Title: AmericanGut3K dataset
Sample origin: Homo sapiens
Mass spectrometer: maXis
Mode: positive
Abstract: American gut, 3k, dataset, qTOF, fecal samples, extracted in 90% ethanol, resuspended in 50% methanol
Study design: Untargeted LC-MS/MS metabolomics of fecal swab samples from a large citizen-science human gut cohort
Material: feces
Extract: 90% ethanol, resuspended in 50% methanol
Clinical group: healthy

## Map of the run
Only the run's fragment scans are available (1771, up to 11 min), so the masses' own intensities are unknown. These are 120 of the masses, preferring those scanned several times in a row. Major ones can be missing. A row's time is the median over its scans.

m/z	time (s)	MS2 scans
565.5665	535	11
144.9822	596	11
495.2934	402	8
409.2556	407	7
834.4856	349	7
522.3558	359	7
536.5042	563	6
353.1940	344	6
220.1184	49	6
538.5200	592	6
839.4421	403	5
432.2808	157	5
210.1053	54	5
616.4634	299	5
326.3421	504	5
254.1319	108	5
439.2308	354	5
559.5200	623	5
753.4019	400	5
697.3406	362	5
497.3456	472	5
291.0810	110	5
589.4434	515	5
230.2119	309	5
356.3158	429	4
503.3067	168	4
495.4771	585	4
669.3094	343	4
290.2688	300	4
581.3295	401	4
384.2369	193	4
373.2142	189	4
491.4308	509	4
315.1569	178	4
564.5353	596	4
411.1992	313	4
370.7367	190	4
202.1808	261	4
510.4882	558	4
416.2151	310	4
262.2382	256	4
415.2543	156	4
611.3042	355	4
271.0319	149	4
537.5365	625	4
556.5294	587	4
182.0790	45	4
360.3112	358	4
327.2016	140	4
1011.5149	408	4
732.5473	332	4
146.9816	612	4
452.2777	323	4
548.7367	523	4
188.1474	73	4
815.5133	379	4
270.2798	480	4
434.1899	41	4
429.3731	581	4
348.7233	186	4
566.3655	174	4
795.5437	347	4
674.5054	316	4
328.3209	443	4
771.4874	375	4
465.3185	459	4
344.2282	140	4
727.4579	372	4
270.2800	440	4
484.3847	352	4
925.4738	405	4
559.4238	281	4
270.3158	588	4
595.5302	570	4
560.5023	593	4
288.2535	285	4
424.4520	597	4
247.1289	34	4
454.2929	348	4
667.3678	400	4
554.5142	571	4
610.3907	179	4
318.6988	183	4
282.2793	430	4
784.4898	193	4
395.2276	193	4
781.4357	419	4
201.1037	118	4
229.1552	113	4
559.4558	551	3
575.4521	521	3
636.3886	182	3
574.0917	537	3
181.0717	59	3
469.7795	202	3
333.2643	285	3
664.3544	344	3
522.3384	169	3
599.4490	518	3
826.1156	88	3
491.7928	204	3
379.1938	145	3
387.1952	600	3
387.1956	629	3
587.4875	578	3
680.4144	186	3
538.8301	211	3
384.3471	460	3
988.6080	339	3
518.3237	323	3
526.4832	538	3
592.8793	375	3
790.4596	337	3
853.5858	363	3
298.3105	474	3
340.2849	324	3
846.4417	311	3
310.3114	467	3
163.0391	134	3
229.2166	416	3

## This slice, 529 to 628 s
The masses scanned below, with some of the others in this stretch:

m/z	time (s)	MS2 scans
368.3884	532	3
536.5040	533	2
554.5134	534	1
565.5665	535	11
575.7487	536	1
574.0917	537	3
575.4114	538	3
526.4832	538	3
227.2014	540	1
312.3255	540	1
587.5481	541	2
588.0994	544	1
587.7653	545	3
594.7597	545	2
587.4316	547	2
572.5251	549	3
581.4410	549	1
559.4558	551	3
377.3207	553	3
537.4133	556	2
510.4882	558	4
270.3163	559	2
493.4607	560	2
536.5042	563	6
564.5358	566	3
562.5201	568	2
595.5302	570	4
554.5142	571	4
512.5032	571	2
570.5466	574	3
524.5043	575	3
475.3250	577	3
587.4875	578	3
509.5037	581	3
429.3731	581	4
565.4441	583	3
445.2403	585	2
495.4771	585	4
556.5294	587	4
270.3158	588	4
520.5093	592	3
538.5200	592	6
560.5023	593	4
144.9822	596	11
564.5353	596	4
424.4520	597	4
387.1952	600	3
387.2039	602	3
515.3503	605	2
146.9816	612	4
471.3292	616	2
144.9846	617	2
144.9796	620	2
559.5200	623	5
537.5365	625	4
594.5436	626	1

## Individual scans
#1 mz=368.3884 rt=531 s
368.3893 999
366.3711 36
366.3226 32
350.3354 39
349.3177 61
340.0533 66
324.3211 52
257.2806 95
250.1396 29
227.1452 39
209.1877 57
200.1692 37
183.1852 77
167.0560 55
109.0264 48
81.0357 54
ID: Ion formula C24H50NO+; adduct and structure open. This scan alone may not settle the call.

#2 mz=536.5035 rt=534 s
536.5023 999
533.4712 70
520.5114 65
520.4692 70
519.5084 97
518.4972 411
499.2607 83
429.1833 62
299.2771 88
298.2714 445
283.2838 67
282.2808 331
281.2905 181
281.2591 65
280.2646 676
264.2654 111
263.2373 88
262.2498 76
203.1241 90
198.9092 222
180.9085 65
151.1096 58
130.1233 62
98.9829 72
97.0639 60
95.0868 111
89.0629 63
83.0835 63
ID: Ion formula C34H66NO3+; adduct and structure open.

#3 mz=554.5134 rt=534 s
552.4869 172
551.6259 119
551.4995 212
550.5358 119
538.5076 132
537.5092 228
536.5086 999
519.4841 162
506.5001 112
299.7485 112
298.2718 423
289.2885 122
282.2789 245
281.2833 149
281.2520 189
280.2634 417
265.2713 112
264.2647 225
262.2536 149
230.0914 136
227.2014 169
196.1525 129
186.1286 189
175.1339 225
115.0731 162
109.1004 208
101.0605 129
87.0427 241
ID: Tentative composition C34H68NO4+.

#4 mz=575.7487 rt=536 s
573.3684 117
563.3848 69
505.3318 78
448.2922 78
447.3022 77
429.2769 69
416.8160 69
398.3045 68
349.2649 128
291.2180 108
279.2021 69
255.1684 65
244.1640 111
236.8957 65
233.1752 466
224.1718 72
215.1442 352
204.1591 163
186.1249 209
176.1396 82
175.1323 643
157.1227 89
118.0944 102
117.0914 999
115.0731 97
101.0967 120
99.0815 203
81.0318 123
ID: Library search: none. Formula: undetermined. Small ions: 157.1227 C9H17O2+, 117.0914 C6H13O2+, 101.0967 C6H13O+.

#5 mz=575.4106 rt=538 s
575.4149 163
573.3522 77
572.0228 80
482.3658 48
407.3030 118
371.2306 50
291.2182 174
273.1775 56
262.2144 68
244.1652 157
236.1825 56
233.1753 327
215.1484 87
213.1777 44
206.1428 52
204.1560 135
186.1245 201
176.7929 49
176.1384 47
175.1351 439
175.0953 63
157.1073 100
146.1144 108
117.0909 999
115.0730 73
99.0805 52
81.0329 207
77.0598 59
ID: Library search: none. Formula: undetermined. Small ions: 117.0909 C6H13O2+, 99.0805 C6H11O+, 77.0598 C3H9O2+.

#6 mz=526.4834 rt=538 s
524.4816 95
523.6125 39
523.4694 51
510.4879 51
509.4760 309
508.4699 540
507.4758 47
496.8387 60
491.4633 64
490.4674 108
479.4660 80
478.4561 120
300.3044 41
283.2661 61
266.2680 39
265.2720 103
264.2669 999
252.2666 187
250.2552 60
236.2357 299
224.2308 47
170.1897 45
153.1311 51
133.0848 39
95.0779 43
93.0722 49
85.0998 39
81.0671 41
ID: Tentative composition C32H64NO4+.

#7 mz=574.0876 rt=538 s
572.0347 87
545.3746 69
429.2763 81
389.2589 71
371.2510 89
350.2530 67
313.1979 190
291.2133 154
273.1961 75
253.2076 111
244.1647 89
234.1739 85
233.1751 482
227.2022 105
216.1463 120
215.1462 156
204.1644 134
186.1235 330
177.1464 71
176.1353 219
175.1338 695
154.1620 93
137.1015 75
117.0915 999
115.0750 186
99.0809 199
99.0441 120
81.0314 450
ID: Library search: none. Formula: undetermined. Small ions: 117.0915 C6H13O2+, 99.0809 C6H11O+, 99.0441 C5H7O2+.

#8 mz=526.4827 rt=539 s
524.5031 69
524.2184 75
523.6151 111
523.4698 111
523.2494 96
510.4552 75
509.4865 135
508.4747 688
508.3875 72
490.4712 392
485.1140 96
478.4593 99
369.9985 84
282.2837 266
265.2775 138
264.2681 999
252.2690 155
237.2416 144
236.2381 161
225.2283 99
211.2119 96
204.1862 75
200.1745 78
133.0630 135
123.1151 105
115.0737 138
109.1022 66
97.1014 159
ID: Ion formula C32H64NO4+; adduct and structure open. Likely class: Sphingolipids.
Annotated peaks: 97.1014 C7H13+; 109.1022 C8H13+; 236.2381 C16H30N+; 252.2690 C17H34N+; 264.2681 C18H34N+; 508.4747 C32H62NO3+ loss of H2O

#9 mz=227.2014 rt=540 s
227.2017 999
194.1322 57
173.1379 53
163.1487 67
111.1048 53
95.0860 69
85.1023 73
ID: Ion formula C14H27O2+; adduct and structure open. This scan alone may not settle the call.
Candidates for C14H26O2 [M+H]+, with the chance of each: 7E-Dodecenyl acetate, CCCCC=CCCCCCCOC(C)=O: 0.14; not listed: 0.86
Annotated peaks: 85.1023 C6H13+; 95.0860 C7H11+; 163.1487 C12H19+; 227.2017 precursor

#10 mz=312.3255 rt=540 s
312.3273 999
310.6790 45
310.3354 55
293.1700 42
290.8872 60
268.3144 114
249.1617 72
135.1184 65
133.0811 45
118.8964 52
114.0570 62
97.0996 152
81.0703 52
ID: Tentative composition C20H42NO+. This scan alone may not settle the call.

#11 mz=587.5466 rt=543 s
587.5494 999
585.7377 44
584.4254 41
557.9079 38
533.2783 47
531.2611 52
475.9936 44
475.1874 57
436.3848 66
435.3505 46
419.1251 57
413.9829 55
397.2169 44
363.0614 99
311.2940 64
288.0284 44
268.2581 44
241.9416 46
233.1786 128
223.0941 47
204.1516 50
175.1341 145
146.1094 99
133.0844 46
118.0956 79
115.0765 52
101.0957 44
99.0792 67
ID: Tentative composition C36H72N2NaO2+. Another ion of the same compound would help confirm this.

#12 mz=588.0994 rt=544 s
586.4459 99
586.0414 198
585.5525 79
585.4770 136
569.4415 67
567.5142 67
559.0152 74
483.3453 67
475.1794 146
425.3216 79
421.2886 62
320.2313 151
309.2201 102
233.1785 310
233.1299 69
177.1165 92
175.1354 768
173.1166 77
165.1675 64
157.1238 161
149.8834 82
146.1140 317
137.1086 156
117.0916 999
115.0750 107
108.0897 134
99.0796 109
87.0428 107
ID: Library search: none. Formula: undetermined. Small ions: 117.0916 C6H13O2+.

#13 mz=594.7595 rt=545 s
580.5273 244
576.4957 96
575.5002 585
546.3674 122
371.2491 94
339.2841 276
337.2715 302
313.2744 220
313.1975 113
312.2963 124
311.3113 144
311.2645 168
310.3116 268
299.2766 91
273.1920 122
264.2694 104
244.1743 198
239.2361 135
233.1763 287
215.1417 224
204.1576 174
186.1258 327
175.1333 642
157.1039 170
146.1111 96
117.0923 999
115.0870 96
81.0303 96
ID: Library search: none. Formula: undetermined. Small ions: 115.0870 C5H11N2O+.

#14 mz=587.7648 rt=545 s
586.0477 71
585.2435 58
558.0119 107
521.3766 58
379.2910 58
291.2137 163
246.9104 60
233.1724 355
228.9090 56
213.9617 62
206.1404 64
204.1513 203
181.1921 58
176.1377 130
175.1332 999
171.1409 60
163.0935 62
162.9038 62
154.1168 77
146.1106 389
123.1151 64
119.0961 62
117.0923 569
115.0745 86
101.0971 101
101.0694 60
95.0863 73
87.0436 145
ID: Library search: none. Formula: undetermined. Small ions: 95.0863 C7H11+, 87.0436 C4H7O2+.

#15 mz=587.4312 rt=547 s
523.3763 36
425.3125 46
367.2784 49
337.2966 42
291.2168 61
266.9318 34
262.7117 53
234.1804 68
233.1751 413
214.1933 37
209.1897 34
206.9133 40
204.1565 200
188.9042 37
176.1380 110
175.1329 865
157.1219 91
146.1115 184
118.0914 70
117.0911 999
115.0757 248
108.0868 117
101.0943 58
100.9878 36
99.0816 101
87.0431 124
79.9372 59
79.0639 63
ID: Tentative composition C36H59O6+. This scan alone may not settle the call.
Annotated peaks: 115.0757 C6H11O2+; 117.0911 C6H13O2+; 157.1219 C9H17O2+; 175.1329 C9H19O3+; 233.1751 C12H25O4+; 291.2168 C15H31O5+

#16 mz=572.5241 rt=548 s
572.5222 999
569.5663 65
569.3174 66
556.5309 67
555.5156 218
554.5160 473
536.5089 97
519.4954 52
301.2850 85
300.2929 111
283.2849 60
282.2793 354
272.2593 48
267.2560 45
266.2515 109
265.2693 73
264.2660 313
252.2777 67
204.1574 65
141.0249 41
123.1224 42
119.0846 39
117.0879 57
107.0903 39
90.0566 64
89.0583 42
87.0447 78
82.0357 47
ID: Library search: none. Formula: undetermined. Neutral losses: H2O to 554.5160. Small ions: 87.0447 C4H7O2+.

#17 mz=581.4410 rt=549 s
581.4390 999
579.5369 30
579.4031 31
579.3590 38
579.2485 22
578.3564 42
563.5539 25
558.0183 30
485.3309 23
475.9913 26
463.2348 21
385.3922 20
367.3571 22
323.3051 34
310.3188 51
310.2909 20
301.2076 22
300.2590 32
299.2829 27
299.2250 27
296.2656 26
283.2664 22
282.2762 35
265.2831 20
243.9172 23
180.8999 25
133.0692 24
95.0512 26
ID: Tentative composition C32H62NaO7+. This scan alone may not settle the call.

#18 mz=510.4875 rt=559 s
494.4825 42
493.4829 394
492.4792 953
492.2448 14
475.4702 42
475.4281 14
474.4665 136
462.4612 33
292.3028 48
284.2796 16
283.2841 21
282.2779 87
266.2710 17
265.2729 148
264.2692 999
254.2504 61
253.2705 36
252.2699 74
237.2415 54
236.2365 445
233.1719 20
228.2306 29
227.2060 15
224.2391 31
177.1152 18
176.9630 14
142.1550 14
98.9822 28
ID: Level 3: Cer 32:1;O2 | C32H63NO3 | [M+H]+. Only the total of carbons and double bonds is known.
Annotated peaks: 252.2699 C17H34N+; 264.2692 C18H34N+; 474.4665 C32H60NO+ loss of 2 H2O; 492.4792 C32H62NO2+ loss of H2O

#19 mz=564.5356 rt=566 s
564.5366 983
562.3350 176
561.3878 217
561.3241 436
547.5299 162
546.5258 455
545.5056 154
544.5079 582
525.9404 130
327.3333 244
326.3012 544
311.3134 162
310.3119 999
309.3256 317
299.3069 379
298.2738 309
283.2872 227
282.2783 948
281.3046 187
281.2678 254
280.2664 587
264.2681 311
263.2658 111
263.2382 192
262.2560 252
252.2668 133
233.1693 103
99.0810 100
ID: Cer 18:1;O2/18:1, C36H69NO3, [M+H]+; ceramide by its class-specific fragments. Double-bond positions are not determined.
Annotated peaks: 99.0810 C6H11O+; 263.2382 C18H31O+; 264.2681 C18H34N+; 298.2738 C18H36NO2+; 310.3119 C20H40NO+; 546.5258 C36H68NO2+ loss of H2O; 564.5366 precursor

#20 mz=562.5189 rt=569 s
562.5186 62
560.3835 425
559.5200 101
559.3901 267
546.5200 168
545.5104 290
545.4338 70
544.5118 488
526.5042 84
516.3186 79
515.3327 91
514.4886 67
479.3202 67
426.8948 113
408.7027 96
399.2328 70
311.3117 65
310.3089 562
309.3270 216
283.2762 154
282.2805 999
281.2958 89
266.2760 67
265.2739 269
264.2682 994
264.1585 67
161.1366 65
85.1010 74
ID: Fragments are those of a ceramide. Mass fits Cer 18:1;O2/18:2, C36H67NO3, as [M+H]+.
Annotated peaks: 85.1010 C6H13+; 264.2682 C18H34N+; 282.2805 C18H36NO+; 544.5118 C36H66NO2+ loss of H2O; 562.5186 precursor

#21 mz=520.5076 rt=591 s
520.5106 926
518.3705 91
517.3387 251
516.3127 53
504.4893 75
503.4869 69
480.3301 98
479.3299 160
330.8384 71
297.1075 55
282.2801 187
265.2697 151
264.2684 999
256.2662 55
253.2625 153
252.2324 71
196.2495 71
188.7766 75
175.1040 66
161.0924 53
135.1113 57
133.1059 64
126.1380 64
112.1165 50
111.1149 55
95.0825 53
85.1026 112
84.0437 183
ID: Tentative composition C34H66NO2+.
Annotated peaks: 84.0437 C4H6NO+; 252.2324 C16H30NO+; 264.2684 C18H34N+; 282.2801 C18H36NO+; 520.5106 precursor

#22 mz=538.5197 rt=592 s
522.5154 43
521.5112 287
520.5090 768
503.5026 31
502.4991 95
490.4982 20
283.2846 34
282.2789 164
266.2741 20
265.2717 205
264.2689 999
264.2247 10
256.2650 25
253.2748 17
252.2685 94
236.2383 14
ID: [M+H]+ of Cer 18:1;O2/16:0, C34H67NO3 (rule-based lipid annotation). Double-bond positions are not determined.
Annotated peaks: 252.2685 C17H34N+; 264.2689 C18H34N+; 282.2789 C18H36NO+; 502.4991 C34H64NO+ loss of 2 H2O; 520.5090 C34H66NO2+ loss of H2O

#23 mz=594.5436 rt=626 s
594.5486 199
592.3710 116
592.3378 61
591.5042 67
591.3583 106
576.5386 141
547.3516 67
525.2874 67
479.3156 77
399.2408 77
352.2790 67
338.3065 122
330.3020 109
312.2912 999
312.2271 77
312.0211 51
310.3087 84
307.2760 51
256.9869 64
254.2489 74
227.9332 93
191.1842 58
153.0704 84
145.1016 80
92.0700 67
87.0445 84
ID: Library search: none. Formula candidates: C37H72NO4+ 0.24. Small ions: 145.1016 C11H13+, 87.0445 C4H7O2+.

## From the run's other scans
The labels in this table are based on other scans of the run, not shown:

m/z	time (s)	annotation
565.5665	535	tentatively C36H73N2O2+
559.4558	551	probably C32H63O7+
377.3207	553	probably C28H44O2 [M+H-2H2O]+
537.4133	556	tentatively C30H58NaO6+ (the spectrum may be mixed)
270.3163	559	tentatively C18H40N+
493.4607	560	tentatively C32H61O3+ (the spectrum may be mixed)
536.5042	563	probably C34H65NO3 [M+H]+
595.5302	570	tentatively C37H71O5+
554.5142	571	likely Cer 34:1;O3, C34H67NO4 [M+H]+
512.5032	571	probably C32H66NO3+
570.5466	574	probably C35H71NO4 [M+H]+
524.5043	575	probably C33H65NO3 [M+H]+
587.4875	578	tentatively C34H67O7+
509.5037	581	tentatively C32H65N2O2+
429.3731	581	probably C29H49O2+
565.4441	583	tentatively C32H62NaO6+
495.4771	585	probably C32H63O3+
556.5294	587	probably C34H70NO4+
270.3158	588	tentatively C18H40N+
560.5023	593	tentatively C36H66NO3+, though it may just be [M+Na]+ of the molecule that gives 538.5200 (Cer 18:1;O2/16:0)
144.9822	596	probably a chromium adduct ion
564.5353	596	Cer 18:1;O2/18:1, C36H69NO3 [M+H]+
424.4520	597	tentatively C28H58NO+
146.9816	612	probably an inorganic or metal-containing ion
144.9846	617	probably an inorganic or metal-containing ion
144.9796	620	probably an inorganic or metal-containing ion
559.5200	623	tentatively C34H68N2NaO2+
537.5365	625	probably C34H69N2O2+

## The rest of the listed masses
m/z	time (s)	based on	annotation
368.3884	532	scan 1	probably C24H50NO+
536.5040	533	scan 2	probably C34H66NO3+
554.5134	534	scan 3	tentatively C34H68NO4+
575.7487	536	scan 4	not assigned
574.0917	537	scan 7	not assigned
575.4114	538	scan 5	not assigned
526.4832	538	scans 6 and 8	tentatively C32H64NO4+
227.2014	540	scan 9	probably C14H27O2+
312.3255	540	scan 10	tentatively C20H42NO+
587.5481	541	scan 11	tentatively C36H72N2NaO2+
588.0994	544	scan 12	not assigned
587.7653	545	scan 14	not assigned
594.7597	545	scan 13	not assigned
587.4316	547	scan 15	tentatively C36H59O6+
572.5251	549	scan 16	not assigned
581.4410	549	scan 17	tentatively C32H62NaO7+
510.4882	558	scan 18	Cer 32:1;O2, C32H63NO3 [M+H]+
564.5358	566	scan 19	Cer 18:1;O2/18:1, C36H69NO3 [M+H]+
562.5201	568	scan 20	Cer 18:1;O2/18:2, C36H67NO3 [M+H]+
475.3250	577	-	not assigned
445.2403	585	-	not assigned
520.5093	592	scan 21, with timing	probably [M+H-H2O]+ of the molecule that gives 538.5200 (Cer 18:1;O2/16:0)
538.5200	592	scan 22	Cer 18:1;O2/16:0, C34H67NO3 [M+H]+
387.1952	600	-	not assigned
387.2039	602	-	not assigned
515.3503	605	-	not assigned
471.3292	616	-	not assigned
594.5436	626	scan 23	not assigned

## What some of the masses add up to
- At 592 s, 2 masses probably come from one molecule, Cer 18:1;O2/16:0 (C34H67NO3): 538.5200 [M+H]+ and 520.5093 [M+H-H2O]+.